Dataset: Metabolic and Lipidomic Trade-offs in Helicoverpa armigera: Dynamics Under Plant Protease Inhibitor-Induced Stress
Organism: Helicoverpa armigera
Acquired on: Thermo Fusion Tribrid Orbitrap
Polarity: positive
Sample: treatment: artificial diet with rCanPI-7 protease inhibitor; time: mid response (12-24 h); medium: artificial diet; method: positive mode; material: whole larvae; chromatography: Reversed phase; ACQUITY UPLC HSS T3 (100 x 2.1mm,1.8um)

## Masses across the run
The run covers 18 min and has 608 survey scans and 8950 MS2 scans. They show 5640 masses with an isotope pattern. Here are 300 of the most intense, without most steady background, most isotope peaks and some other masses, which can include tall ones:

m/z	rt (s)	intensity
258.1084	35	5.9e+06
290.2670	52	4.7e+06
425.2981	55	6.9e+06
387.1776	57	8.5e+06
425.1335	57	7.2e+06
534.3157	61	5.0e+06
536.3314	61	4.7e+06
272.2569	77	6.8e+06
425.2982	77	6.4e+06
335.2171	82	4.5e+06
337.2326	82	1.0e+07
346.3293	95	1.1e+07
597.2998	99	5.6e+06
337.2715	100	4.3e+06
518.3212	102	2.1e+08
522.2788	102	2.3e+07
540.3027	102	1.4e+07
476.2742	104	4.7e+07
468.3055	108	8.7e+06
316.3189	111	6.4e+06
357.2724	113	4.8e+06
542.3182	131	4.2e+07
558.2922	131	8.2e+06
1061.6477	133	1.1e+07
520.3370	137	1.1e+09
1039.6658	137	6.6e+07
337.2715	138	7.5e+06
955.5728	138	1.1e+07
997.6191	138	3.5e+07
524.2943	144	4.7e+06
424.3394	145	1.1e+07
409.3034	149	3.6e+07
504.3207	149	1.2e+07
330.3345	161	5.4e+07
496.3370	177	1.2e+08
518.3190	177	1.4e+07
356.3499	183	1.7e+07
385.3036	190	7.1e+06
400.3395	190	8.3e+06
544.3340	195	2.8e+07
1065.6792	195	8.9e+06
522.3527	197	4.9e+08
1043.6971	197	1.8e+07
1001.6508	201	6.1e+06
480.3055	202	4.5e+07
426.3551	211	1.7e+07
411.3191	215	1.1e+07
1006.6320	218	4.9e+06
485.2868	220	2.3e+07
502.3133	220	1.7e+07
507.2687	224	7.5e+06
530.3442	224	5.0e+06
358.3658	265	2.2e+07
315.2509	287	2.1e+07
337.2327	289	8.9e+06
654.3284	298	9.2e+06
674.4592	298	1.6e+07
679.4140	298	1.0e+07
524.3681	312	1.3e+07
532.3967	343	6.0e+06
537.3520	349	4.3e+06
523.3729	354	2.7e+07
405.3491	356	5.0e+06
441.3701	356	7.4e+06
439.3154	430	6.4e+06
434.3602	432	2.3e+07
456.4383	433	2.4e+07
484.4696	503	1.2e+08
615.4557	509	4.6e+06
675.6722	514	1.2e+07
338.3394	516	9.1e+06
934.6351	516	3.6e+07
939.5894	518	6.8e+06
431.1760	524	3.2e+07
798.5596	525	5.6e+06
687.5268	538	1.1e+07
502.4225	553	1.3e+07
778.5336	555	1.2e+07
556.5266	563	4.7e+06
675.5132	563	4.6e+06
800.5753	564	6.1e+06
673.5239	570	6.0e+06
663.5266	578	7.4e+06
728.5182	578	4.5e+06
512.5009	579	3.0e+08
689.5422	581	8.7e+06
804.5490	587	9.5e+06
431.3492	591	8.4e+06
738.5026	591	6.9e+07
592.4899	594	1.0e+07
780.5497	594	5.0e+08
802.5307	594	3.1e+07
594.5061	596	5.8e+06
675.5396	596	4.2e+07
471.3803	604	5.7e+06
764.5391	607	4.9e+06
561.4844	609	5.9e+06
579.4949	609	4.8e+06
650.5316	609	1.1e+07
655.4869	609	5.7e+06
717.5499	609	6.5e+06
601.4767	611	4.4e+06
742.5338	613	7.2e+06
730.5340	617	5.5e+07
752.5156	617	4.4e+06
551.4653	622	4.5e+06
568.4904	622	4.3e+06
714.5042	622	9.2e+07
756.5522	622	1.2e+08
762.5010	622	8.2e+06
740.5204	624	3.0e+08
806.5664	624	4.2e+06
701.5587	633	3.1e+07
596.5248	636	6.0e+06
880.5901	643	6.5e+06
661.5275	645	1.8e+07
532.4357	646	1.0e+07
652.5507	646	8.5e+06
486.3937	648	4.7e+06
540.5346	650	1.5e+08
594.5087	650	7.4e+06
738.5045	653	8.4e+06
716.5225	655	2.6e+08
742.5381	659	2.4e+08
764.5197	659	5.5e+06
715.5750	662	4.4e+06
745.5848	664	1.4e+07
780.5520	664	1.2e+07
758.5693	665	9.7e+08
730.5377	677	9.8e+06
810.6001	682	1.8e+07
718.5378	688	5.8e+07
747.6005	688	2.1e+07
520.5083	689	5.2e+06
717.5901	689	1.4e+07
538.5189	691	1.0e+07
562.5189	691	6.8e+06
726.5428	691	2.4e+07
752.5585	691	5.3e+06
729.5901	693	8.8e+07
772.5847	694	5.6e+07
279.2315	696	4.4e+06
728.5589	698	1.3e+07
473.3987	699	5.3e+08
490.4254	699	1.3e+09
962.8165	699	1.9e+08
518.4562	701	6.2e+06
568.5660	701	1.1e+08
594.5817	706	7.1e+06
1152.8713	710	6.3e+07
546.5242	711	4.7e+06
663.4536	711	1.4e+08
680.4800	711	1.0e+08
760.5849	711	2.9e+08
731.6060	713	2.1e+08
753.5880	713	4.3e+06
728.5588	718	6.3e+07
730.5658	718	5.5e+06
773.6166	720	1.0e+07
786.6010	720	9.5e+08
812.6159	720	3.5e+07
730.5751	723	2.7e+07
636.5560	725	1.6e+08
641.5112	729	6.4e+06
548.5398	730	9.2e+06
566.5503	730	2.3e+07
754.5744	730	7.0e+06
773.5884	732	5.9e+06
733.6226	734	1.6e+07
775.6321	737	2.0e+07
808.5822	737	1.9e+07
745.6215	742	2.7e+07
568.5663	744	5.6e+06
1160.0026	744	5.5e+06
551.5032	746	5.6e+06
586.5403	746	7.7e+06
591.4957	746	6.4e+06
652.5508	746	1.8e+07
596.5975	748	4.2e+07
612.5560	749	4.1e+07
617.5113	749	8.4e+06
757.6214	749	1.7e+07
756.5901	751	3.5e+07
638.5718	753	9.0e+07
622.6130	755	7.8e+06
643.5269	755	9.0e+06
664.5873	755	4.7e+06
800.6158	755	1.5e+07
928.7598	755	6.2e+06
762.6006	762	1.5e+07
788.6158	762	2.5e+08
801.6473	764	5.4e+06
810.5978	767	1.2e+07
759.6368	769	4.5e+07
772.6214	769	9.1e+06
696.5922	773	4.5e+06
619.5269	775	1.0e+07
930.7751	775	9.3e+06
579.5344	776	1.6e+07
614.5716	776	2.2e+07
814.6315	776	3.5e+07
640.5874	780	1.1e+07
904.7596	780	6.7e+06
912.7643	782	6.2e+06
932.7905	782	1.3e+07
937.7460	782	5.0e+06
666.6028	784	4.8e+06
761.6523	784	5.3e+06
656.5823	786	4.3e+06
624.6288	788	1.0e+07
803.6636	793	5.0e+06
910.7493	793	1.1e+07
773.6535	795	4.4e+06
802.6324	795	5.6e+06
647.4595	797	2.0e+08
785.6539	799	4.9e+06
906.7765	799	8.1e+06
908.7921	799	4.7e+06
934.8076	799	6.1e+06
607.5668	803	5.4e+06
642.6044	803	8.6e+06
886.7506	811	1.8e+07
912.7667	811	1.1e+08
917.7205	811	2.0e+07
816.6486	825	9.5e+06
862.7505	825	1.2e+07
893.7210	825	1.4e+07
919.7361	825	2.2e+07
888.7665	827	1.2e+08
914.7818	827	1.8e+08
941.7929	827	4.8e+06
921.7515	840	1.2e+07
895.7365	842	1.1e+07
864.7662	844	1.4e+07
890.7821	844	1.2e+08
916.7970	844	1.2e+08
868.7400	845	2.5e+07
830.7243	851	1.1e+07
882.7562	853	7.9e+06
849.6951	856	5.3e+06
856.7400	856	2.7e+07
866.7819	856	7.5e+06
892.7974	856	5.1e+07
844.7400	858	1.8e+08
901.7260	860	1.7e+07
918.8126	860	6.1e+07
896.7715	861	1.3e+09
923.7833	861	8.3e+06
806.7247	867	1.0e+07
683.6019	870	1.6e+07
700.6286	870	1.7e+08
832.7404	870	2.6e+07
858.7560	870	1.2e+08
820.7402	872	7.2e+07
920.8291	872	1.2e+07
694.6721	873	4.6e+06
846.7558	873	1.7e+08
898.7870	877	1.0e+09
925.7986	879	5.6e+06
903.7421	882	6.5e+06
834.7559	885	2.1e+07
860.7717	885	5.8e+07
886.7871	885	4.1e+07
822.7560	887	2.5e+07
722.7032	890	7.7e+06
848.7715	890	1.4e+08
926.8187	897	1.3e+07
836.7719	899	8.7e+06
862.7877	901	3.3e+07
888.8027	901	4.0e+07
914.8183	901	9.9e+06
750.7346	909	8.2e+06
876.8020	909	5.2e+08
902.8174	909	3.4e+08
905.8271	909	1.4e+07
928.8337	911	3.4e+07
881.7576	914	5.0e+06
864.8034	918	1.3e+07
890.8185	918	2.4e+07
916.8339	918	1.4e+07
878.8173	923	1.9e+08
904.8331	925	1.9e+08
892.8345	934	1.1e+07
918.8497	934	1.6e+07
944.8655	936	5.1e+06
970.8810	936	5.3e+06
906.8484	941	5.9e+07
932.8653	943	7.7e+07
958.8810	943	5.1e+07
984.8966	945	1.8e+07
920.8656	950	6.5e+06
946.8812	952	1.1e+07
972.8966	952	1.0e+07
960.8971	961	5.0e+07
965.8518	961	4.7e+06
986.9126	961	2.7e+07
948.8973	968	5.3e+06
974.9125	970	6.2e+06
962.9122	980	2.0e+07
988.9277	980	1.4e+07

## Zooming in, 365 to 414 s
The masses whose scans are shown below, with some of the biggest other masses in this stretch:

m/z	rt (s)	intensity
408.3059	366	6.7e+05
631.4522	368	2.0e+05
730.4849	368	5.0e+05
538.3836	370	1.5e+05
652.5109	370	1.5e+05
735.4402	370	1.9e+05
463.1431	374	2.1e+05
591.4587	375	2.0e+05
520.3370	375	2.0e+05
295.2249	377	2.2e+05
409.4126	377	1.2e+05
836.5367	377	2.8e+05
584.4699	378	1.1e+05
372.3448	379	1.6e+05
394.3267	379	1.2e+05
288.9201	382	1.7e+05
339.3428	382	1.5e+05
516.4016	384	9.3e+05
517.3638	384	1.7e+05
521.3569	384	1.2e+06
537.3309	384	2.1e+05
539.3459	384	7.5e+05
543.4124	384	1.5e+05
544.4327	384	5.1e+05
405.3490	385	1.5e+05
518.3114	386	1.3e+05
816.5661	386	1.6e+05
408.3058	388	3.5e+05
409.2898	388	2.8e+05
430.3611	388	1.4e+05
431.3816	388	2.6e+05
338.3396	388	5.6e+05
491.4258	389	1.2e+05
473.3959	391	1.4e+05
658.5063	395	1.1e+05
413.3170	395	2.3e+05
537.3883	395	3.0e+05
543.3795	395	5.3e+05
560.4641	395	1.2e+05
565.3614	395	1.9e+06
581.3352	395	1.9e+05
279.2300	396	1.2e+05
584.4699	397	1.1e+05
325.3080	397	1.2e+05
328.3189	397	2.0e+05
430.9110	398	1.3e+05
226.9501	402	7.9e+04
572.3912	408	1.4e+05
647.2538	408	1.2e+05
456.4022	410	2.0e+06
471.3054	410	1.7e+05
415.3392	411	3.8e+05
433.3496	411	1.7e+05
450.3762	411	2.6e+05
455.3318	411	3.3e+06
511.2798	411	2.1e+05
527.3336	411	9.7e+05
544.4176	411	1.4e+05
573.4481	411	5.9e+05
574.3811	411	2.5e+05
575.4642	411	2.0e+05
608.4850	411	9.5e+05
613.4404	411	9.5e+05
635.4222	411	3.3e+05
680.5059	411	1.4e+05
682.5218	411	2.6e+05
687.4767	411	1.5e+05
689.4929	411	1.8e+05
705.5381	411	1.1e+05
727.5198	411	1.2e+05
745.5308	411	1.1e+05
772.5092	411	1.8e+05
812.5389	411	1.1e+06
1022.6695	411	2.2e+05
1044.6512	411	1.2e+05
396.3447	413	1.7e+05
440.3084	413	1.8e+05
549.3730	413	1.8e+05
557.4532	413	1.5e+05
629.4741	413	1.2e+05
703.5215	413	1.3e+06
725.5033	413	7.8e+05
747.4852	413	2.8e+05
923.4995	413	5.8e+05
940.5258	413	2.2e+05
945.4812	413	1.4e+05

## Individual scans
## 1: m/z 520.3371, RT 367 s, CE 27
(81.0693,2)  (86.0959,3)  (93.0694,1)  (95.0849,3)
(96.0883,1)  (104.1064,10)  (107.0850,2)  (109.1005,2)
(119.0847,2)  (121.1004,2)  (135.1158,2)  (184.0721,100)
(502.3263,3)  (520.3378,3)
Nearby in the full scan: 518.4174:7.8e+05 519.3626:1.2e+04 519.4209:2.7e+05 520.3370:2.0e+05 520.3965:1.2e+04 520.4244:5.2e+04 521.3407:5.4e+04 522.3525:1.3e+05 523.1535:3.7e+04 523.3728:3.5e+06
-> Tentatively the lipid LPC 18:2 (C26H50NO7P, [M+H]+).
Peak formulas, by exact mass:
104.1064 = C5H14NO+
184.0721 = C5H15NO4P+
520.3378 = precursor

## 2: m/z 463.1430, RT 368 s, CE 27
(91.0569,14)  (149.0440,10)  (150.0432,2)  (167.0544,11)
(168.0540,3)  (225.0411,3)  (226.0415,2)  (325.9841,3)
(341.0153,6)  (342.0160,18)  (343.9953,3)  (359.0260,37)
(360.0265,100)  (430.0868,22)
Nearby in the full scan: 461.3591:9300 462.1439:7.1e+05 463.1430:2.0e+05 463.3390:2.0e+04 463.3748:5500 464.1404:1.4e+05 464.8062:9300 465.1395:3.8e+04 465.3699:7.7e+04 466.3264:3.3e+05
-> Reads as siloxane background ion. This scan alone may not settle the call.

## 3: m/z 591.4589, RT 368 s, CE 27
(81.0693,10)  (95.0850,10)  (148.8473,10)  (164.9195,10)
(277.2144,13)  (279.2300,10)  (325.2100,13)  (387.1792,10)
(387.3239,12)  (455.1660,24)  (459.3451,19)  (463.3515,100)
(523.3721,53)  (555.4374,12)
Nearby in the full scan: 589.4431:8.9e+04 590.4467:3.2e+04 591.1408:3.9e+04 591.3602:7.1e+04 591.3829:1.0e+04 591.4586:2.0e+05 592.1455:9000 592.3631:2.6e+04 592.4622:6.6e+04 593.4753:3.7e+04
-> Ion formula probably C36H63O6+. Another ion of the same compound would help confirm this. Much of the strong signal is not assigned to this ion.

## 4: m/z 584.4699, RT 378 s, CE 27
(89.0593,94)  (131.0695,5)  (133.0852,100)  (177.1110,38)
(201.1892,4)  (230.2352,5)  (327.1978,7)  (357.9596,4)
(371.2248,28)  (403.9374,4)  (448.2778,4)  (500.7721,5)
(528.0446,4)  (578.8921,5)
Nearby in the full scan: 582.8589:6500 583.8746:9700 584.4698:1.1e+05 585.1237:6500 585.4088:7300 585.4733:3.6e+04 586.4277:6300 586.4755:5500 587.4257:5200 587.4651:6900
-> [M+NH4]+ of C30H62O9; a weak lead is CCCCCCCCCCCCCCOCCOCCOCCOCCOCCOCCOCCOCCO or something close to it. Class: Organooxygen compounds.
Peak formulas, by exact mass:
89.0593 = C4H9O2+
131.0695 = C6H11O3+
133.0852 = C6H13O3+
177.1110 = C8H17O4+
327.1978 = C14H31O8+
371.2248 = C16H35O9+

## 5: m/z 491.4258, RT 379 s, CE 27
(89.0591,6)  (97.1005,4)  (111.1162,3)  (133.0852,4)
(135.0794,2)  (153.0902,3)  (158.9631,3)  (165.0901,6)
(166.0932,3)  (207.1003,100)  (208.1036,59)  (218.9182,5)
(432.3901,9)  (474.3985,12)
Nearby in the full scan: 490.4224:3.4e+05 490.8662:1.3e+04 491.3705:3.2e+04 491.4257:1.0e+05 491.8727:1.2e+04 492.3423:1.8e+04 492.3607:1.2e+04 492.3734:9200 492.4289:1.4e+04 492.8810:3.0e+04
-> [M+NH4]+ of C31H52O3; a weak lead is alpha-TOCHOPHERYL ACETATE, CC(=O)Oc1c(C)c(C)c2c(c1C)CCC(C)(CCCC(C)CCCC(C)CCCC(C)C)O2 or something close to it. Class: Prenol lipids. What was isolated is the M+1 isotope of that ion.

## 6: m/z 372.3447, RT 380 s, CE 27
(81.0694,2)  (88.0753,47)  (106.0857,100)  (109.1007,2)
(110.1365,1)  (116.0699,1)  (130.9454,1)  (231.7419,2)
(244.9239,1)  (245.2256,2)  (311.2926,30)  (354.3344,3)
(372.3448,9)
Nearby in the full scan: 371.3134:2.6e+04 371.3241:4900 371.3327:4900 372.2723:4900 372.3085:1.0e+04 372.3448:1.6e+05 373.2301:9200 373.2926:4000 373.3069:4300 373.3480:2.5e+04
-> [M+H]+ of C22H45NO3; probably N,N-bis(2-hydroxyethyl)octadecanamide, CCCCCCCCCCCCCCCCCC(=O)N(CCO)CCO or a near isomer.
Peak formulas, by exact mass:
88.0753 = C4H10NO+
106.0857 = C4H12NO2+
311.2926 = C20H39O2+
372.3448 = precursor

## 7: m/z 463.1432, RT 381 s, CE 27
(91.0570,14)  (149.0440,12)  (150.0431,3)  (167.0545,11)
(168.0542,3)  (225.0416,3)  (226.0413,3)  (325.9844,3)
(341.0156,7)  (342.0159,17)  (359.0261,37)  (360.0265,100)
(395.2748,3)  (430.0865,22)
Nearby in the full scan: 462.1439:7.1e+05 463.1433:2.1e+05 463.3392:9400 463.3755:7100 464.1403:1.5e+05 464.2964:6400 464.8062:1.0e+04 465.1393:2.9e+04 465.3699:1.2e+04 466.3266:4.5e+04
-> Reads as siloxane background ion. This scan alone may not settle the call.

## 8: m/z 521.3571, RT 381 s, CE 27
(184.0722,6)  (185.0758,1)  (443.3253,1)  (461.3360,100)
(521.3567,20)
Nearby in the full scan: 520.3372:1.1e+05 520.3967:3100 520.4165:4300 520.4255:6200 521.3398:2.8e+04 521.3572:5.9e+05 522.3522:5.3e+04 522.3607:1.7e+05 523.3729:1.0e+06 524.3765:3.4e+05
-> Ion C32H50NaO4+, likely [M+Na]+ of C32H50O4; structure open. Another ion of the same compound would help confirm this.
Peak formulas, by exact mass:
461.3360 = C30H46NaO2+
521.3567 = precursor

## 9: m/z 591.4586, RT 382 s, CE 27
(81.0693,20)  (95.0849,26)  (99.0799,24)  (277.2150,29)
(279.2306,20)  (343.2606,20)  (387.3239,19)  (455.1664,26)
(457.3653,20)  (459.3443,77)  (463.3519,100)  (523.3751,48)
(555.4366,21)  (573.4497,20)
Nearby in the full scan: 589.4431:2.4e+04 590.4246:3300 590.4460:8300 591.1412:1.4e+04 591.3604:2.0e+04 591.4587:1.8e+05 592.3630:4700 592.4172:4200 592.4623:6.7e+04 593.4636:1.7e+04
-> Ion formula probably C36H63O6+. This scan alone may not settle the call.
Peak formulas, by exact mass:
81.0693 = C6H9+
95.0849 = C7H11+
99.0799 = C6H11O+
277.2150 = C18H29O2+
279.2306 = C18H31O2+
343.2606 = C23H35O2+
387.3239 = C26H43O2+
457.3653 = C30H49O3+
459.3443 = C29H47O4+
555.4366 = C36H59O4+
573.4497 = C36H61O5+

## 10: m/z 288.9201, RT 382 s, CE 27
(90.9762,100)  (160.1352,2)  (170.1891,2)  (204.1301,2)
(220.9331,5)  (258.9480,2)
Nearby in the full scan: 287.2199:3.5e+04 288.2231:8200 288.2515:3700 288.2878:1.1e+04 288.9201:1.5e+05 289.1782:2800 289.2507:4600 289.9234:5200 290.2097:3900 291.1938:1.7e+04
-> Reads as inorganic or metal-containing ion.

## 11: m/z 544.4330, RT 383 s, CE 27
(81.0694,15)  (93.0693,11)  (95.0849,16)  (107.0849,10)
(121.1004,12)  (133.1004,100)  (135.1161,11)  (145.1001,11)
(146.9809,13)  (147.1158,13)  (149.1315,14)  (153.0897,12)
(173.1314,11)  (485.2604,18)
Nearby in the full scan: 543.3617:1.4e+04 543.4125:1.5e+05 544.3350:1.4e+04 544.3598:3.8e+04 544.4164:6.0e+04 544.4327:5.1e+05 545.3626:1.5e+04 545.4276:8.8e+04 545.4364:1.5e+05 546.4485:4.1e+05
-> Ion formula probably C34H58NO4+.
Structure candidates for C34H54O4 [M+NH4]+, most likely first:
0.38 Betulin diacetate, C=C(C)C1CCC2(COC(C)=O)CCC3(C)C(CCC4C5(C)CCC(OC(C)=O)C(C)(C)C5CCC43C)C12
0.07 C=C(C)C1CCC2(C)CCC3(C)C(CCC4C5(C)CCC(OC(C)=O)C(C)(COC(C)=O)C5CCC43C)C12
0.04 C=C(C)C1CCC2(C)C(OC(C)=O)CC3(C)C(CCC4C5(C)CCC(OC(C)=O)C(C)(C)C5CCC43C)C12
0.04 C=C(C)C1CCC2(C)CCC3(COC(C)=O)C(CCC4C5(C)CCC(OC(C)=O)C(C)(C)C5CCC43C)C12
0.47 other
Peak formulas, by exact mass:
81.0694 = C6H9+
93.0693 = C7H9+
95.0849 = C7H11+
107.0849 = C8H11+
121.1004 = C9H13+
133.1004 = C10H13+
135.1161 = C10H15+
145.1001 = C11H13+
147.1158 = C11H15+
149.1315 = C11H17+
153.0897 = C9H13O2+
173.1314 = C13H17+

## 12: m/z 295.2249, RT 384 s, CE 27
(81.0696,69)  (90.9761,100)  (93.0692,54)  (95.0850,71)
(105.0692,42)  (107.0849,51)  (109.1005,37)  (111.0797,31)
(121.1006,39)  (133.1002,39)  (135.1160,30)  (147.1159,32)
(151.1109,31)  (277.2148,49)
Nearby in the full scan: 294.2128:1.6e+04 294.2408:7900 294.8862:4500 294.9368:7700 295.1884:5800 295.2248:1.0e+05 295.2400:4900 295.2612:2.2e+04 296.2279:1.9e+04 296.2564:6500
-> Ion C18H31O3+, likely [M+H]+ of C18H30O3; structure open.
Peak formulas, by exact mass:
81.0696 = C6H9+
93.0692 = C7H9+
95.0850 = C7H11+
105.0692 = C8H9+
107.0849 = C8H11+
109.1005 = C8H13+
111.0797 = C7H11O+
121.1006 = C9H13+
133.1002 = C10H13+
135.1160 = C10H15+
147.1159 = C11H15+
151.1109 = C10H15O+
277.2148 = C18H29O2+

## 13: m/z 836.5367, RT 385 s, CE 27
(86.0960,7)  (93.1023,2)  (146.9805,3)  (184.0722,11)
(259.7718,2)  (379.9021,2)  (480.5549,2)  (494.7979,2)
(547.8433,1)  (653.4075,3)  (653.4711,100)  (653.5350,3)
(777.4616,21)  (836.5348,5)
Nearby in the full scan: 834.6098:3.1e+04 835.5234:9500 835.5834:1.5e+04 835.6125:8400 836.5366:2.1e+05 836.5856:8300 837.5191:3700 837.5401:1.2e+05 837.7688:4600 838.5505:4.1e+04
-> Ion formula probably C44H80NNaO10P+. Another ion of the same compound would help confirm this.
Peak formulas, by exact mass:
86.0960 = C5H12N+
777.4616 = C41H71NaO10P+
836.5348 = precursor

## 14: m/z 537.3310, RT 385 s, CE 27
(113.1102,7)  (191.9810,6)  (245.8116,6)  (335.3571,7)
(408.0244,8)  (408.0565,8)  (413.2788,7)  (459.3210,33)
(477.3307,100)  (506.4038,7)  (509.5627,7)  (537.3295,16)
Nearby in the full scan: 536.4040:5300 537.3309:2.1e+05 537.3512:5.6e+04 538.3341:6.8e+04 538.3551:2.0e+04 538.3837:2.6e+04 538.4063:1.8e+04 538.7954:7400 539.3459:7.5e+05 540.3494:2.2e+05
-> Comes out with scan 8, and together they fit one molecule, C32H50O4, as [M+Na]+ there and [M+K]+ here. That would make the ion C32H50KO4+.

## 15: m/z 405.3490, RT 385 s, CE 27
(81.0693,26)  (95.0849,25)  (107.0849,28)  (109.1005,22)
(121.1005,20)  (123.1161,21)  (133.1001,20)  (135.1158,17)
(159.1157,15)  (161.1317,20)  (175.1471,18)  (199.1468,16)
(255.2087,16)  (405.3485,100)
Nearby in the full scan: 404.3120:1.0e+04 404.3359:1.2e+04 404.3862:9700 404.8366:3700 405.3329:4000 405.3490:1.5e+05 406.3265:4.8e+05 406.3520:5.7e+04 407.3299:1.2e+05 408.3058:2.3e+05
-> Ion formula probably C30H45+.
Peak formulas, by exact mass:
81.0693 = C6H9+
95.0849 = C7H11+
107.0849 = C8H11+
109.1005 = C8H13+
121.1005 = C9H13+
123.1161 = C9H15+
133.1001 = C10H13+
135.1158 = C10H15+
159.1157 = C12H15+
161.1317 = C12H17+
175.1471 = C13H19+
199.1468 = C15H19+
255.2087 = C19H27+
405.3485 = precursor

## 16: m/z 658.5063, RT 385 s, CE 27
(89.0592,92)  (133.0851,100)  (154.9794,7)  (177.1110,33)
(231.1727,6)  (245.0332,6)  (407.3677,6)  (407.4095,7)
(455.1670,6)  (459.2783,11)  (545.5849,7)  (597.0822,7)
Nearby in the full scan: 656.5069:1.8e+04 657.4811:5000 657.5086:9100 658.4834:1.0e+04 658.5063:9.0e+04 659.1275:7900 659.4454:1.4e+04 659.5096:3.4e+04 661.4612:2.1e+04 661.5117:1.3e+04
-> Ion C33H72NO11+, likely [M+NH4]+ of C33H68O11; structure open. Class: Organooxygen compounds.
Structure candidates for C33H68O11 [M+NH4]+, most likely first:
0.23 C13-Alcohol-10-ethoxylate, CCCCCCCCCCCCCOCCOCCOCCOCCOCCOCCOCCOCCOCCOCCO
0.20 CCCCCCCCCCCC(C)OCCOCCOCCOCCOCCOCCOCCOCCOCCOCCO
0.05 CC(C)CCCCCCCCCCOCCOCCOCCOCCOCCOCCOCCOCCOCCOCCO
0.52 other
Peak formulas, by exact mass:
89.0592 = C4H9O2+
133.0851 = C6H13O3+
177.1110 = C8H17O4+
231.1727 = C16H23O+
459.2783 = C20H43O11+

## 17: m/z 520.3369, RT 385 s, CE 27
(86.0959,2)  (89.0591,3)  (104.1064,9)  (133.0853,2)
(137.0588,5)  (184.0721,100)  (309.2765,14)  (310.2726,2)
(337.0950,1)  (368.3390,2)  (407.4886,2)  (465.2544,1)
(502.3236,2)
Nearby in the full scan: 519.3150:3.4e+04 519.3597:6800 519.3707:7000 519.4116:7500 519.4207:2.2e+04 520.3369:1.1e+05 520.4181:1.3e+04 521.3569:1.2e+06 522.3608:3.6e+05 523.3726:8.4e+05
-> Tentatively the lipid LPC 18:2 (C26H50NO7P, [M+H]+).
Peak formulas, by exact mass:
104.1064 = C5H14NO+
137.0588 = C8H9O2+
184.0721 = C5H15NO4P+
309.2765 = C20H37O2+

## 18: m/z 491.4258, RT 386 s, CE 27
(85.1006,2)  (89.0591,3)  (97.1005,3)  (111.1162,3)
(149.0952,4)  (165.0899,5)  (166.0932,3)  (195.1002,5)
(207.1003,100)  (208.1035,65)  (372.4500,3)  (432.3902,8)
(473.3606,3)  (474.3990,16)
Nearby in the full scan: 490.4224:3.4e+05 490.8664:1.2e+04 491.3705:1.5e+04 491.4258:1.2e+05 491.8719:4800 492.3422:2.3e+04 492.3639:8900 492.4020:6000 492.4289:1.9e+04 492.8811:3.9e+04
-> [M+NH4]+ of C31H52O3; a weak lead is alpha-TOCHOPHERYL ACETATE, CC(=O)Oc1c(C)c(C)c2c(c1C)CCC(C)(CCCC(C)CCCC(C)CCCC(C)C)O2 or something close to it. What was isolated is the M+1 isotope of that ion.

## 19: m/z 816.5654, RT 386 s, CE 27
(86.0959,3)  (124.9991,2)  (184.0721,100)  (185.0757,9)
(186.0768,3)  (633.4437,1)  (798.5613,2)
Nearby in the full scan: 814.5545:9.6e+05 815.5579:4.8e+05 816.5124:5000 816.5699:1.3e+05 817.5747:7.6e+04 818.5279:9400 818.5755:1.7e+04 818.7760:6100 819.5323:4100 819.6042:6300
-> Ion formula C44H81NO10P+; adduct and structure open. What was isolated is the M+2 isotope of that ion.

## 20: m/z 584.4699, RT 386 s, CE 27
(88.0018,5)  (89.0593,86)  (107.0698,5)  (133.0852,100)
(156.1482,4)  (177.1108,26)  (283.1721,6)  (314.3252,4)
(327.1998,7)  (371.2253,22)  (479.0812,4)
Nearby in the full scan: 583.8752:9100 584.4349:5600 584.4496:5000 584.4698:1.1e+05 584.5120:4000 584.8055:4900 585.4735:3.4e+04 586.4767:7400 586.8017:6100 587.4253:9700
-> [M+NH4]+ of C30H62O9; a weak lead is CCCCCCCCCCCCCCOCCOCCOCCOCCOCCOCCOCCOCCO or something close to it.
Peak formulas, by exact mass:
89.0593 = C4H9O2+
107.0698 = C4H11O3+
133.0852 = C6H13O3+
177.1108 = C8H17O4+
283.1721 = C12H27O7+
327.1998 = C14H31O8+
371.2253 = C16H35O9+

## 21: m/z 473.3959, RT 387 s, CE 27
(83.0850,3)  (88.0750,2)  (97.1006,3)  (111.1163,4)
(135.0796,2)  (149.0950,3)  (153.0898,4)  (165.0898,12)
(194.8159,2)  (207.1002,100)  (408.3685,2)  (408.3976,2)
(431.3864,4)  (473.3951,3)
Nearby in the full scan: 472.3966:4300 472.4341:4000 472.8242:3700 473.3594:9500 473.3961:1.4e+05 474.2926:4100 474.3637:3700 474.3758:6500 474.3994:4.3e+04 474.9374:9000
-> [M+H]+ of C31H52O3; a weak lead is alpha-TOCHOPHERYL ACETATE, CC(=O)Oc1c(C)c(C)c2c(c1C)CCC(C)(CCCC(C)CCCC(C)CCCC(C)C)O2 or something close to it. Class: Prenol lipids.
Peak formulas, by exact mass:
165.0898 = C10H13O2+
207.1002 = C12H15O3+
431.3864 = C29H51O2+
473.3951 = precursor

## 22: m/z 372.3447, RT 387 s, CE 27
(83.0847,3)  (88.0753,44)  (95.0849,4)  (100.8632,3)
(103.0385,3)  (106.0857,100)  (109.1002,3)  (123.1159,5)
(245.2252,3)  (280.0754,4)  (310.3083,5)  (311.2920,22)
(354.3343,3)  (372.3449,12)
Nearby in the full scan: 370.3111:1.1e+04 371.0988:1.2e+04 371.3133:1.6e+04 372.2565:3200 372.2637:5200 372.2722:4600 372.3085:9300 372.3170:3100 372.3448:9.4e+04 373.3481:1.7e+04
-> [M+H]+ of C22H45NO3; probably N,N-bis(2-hydroxyethyl)octadecanamide, CCCCCCCCCCCCCCCCCC(=O)N(CCO)CCO or a near isomer. Class: Fatty Acyls.
Peak formulas, by exact mass:
88.0753 = C4H10NO+
95.0849 = C7H11+
106.0857 = C4H12NO2+
123.1159 = C9H15+
310.3083 = C20H40NO+
311.2920 = C20H39O2+
372.3449 = precursor

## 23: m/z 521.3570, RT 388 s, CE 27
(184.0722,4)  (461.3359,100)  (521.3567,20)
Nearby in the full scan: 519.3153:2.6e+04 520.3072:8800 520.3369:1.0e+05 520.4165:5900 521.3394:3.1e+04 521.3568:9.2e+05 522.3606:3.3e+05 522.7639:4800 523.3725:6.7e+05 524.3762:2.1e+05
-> Ion formula probably C32H50NaO4+.
Peak formulas, by exact mass:
461.3359 = C30H46NaO2+
521.3567 = precursor

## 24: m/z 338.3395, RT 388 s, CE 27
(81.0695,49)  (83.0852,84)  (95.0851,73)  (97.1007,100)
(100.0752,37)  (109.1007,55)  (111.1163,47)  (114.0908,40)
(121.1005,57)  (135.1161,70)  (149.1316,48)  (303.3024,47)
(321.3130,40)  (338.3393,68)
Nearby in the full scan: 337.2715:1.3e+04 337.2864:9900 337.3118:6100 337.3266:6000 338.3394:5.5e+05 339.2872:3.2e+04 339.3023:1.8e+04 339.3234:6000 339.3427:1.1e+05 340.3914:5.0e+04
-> Ion C22H44NO+, likely [M+H]+ of C22H43NO; structure open. Class: Fatty Acyls.
Peak formulas, by exact mass:
81.0695 = C6H9+
83.0852 = C6H11+
95.0851 = C7H11+
97.1007 = C7H13+
100.0752 = C5H10NO+
109.1007 = C8H13+
111.1163 = C8H15+
114.0908 = C6H12NO+
121.1005 = C9H13+
135.1161 = C10H15+
149.1316 = C11H17+
303.3024 = C22H39+
321.3130 = C22H41O+
338.3393 = precursor

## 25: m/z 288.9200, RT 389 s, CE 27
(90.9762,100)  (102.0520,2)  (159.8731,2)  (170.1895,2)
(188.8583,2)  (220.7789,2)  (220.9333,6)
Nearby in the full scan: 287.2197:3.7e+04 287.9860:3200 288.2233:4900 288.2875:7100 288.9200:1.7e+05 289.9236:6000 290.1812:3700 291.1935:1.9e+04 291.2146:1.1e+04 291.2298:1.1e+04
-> Reads as inorganic or metal-containing ion.

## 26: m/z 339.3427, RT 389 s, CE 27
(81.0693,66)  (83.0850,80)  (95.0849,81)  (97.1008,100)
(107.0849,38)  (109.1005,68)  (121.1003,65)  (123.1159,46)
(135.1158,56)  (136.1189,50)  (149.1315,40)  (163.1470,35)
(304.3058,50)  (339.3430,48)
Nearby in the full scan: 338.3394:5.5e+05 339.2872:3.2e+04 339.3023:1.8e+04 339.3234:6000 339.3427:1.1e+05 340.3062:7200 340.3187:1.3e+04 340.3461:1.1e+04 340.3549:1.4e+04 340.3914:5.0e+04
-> Tentatively the lipid FA 22:1 amide (C22H43NO, [M+H]+). What was isolated is the M+1 isotope of that ion.

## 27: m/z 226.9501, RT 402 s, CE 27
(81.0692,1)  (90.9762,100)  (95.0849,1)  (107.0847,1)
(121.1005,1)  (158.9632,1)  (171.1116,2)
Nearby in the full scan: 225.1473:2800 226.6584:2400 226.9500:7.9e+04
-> Reads as salt cluster ion.

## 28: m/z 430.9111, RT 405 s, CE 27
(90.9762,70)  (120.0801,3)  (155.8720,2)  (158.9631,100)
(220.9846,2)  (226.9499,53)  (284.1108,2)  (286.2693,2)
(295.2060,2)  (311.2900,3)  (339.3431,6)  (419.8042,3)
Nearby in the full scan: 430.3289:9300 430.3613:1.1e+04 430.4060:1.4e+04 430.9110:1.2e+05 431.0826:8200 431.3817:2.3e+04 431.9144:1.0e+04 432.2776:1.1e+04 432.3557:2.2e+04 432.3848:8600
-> Reads as salt cluster ion.

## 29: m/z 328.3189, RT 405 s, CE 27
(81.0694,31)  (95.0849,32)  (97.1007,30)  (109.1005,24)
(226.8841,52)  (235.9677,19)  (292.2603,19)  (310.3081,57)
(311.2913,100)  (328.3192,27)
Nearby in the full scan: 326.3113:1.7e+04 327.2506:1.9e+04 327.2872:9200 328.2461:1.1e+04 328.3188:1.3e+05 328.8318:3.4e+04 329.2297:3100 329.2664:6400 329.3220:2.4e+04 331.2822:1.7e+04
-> [M+H]+ of C20H41NO2; a weak lead is NAE 18:0, CCCCCCCCCCCCCCCCCC(=O)NCCO or something close to it.
Structure candidates for C20H41NO2 [M+H]+, most likely first:
0.11 NAE 18:0, CCCCCCCCCCCCCCCCCC(=O)NCCO
0.89 other
Peak formulas, by exact mass:
81.0694 = C6H9+
95.0849 = C7H11+
97.1007 = C7H13+
109.1005 = C8H13+
310.3081 = C20H40NO+
311.2913 = C20H39O2+
328.3192 = precursor

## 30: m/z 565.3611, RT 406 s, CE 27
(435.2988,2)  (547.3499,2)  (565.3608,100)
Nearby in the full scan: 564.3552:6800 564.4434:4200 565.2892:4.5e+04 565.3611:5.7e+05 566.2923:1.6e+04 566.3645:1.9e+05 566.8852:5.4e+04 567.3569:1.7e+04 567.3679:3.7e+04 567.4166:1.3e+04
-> Ion C29H54N2NaO5S+, likely [M+Na]+ of C29H54N2O5S; structure open. Class: Fatty Acyls. Another ion of the same compound would help confirm this.
Peak formulas, by exact mass:
547.3499 = C29H52N2NaO4S+
565.3608 = precursor

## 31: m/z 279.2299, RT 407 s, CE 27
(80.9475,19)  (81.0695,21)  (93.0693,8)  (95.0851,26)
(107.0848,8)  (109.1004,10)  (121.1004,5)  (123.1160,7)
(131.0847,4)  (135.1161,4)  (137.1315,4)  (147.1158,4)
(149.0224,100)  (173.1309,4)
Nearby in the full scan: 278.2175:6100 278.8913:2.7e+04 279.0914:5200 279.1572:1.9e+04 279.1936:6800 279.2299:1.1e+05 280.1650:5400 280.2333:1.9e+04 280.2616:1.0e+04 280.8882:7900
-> Ion formula C18H31O2+; adduct and structure open. Much of the strong signal is not assigned to this ion.

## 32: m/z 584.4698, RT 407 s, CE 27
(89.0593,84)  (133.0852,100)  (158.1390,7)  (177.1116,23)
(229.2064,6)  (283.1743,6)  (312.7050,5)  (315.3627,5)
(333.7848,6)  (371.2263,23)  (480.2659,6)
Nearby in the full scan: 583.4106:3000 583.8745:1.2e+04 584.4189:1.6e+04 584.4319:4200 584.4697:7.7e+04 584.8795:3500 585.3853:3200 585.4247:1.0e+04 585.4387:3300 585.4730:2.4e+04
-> [M+NH4]+ of C30H62O9; a weak lead is CCCCCCCCCCCCCCOCCOCCOCCOCCOCCOCCOCCOCCO or something close to it. Class: Organooxygen compounds.
Peak formulas, by exact mass:
89.0593 = C4H9O2+
133.0852 = C6H13O3+
177.1116 = C8H17O4+
283.1743 = C12H27O7+
371.2263 = C16H35O9+

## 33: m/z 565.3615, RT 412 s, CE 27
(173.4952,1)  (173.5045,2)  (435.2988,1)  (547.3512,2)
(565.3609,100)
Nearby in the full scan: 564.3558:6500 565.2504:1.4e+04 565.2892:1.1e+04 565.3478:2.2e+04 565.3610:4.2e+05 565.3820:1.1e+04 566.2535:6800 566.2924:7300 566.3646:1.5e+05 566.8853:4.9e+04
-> Ion C29H54N2NaO5S+, likely [M+Na]+ of C29H54N2O5S; structure open. Class: Fatty Acyls. Another ion of the same compound would help confirm this.
Peak formulas, by exact mass:
547.3512 = C29H52N2NaO4S+
565.3609 = precursor

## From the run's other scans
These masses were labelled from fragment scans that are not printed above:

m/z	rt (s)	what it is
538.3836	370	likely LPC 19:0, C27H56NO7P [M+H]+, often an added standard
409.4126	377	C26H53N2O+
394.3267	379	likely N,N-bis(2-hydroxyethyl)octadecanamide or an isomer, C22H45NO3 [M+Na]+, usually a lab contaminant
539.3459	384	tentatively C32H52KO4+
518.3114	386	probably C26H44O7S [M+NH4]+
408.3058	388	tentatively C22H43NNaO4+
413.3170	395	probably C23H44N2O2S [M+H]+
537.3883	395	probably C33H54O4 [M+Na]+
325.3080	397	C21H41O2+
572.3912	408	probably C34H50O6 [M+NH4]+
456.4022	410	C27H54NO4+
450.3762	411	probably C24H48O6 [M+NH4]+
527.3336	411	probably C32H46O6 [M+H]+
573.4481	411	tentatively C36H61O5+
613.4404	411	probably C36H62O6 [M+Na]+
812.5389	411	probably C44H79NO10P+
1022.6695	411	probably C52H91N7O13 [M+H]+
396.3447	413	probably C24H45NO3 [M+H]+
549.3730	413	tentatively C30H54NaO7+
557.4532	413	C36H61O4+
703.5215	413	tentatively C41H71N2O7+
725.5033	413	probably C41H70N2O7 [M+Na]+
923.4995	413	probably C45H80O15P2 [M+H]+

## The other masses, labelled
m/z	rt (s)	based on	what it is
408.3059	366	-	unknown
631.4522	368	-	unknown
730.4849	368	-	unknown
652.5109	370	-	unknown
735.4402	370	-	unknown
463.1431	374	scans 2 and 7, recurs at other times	probably a siloxane background ion (perhaps background, or a peak's tail)
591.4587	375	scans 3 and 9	tentatively C36H63O6+ (the spectrum may be mixed)
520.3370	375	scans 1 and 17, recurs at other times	tentatively LPC 18:2, C26H50NO7P [M+H]+ (perhaps background, or a peak's tail)
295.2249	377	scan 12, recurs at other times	probably C18H30O3 [M+H]+ (perhaps background, or a peak's tail)
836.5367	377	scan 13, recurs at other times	tentatively C44H80NNaO10P+ (perhaps background, or a peak's tail)
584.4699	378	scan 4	tentatively CCCCCCCCCCCCCCOCCOCCOCCOCCOCCOCCOCCOCCO or an isomer, C30H62O9 [M+NH4]+, usually a lab contaminant
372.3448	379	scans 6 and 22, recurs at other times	likely N,N-bis(2-hydroxyethyl)octadecanamide or an isomer, C22H45NO3 [M+H]+, usually a lab contaminant (perhaps background, or a peak's tail)
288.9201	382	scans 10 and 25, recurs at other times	probably an inorganic or metal-containing ion (perhaps background, or a peak's tail)
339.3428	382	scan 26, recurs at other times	perhaps an isotope peak of C22H44NO+ (perhaps background, or a peak's tail)
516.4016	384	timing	probably [M+NH4]+ of the molecule that gives 521.3569 (C32H50O4)
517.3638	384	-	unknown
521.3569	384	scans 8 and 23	probably C32H50O4 [M+Na]+
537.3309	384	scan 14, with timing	probably [M+K]+ of the molecule that gives 521.3569 (C32H50O4)
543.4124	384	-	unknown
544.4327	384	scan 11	tentatively C34H58NO4+
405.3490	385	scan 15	tentatively C30H45+
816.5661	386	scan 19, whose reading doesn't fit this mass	unknown
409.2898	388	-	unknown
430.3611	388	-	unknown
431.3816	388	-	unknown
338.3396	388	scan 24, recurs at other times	probably C22H43NO [M+H]+ (perhaps background, or a peak's tail)
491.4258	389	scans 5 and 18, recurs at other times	perhaps an isotope peak of C31H56NO3+ (perhaps background, or a peak's tail)
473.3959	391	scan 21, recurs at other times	tentatively alpha-TOCHOPHERYL ACETATE or an isomer, C31H52O3 [M+H]+ (perhaps background, or a peak's tail)
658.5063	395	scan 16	probably C33H68O11 [M+NH4]+
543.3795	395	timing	probably [M+H]+ of the molecule that gives 565.3614 (C29H54N2O5S)
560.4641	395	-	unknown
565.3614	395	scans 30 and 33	probably C29H54N2O5S [M+Na]+
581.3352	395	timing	probably [M+K]+ of the molecule that gives 565.3614 (C29H54N2O5S)
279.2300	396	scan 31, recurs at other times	probably C18H31O2+ (the spectrum may be mixed) (perhaps background, or a peak's tail)
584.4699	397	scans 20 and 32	tentatively CCCCCCCCCCCCCCOCCOCCOCCOCCOCCOCCOCCOCCO or an isomer, C30H62O9 [M+NH4]+, usually a lab contaminant
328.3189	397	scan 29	tentatively NAE 18:0 or an isomer, C20H41NO2 [M+H]+
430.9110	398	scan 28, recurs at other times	probably a salt cluster ion (perhaps background, or a peak's tail)
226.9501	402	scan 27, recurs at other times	probably a salt cluster ion (perhaps background, or a peak's tail)
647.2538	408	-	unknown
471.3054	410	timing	probably [M+K]+ of the molecule that gives 450.3762 (C24H48O6)
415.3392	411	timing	probably [M+H-H2O]+ of the molecule that gives 450.3762 (C24H48O6)
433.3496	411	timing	probably [M+H]+ of the molecule that gives 450.3762 (C24H48O6)
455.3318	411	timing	probably [M+Na]+ of the molecule that gives 450.3762 (C24H48O6)
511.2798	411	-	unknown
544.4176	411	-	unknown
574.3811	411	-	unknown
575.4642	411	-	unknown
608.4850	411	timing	probably [M+NH4]+ of the molecule that gives 613.4404 (C36H62O6)
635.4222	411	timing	probably [M+2Na-H]+ of the molecule that gives 613.4404 (C36H62O6)
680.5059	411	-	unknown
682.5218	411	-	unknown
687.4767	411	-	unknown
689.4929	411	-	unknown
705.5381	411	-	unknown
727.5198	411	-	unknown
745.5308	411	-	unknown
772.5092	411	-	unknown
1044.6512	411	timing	probably [M+Na]+ of the molecule that gives 1022.6695 (C52H91N7O13)
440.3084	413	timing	probably [M+2Na-H]+ of the molecule that gives 396.3447 (C24H45NO3)
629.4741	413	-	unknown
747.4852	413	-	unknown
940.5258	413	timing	probably [M+NH4]+ of the molecule that gives 923.4995 (C45H80O15P2)
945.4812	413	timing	probably [M+Na]+ of the molecule that gives 923.4995 (C45H80O15P2)

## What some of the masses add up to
- At 384 s, 3 masses probably come from one molecule, C32H50O4: 521.3569 [M+Na]+, 516.4016 [M+NH4]+ and 537.3309 [M+K]+.
- At 395 s, 3 masses probably come from one molecule, C29H54N2O5S: 565.3614 [M+Na]+, 543.3795 [M+H]+ and 581.3352 [M+K]+.
- At 411 s, 3 masses probably come from one molecule, C36H62O6: 613.4404 [M+Na]+, 608.4850 [M+NH4]+ and 635.4222 [M+2Na-H]+.
- At 411 s, 5 masses probably come from one molecule, C24H48O6: 450.3762 [M+NH4]+, 433.3496 [M+H]+, 455.3318 [M+Na]+, 471.3054 [M+K]+ and 415.3392 [M+H-H2O]+.
- At 411 s, 2 masses probably come from one molecule, C52H91N7O13: 1022.6695 [M+H]+ and 1044.6512 [M+Na]+.
- At 413 s, 3 masses probably come from one molecule, C45H80O15P2: 923.4995 [M+H]+, 945.4812 [M+Na]+ and 940.5258 [M+NH4]+.
- At 413 s, 2 masses probably come from one molecule, C24H45NO3: 396.3447 [M+H]+ and 440.3084 [M+2Na-H]+.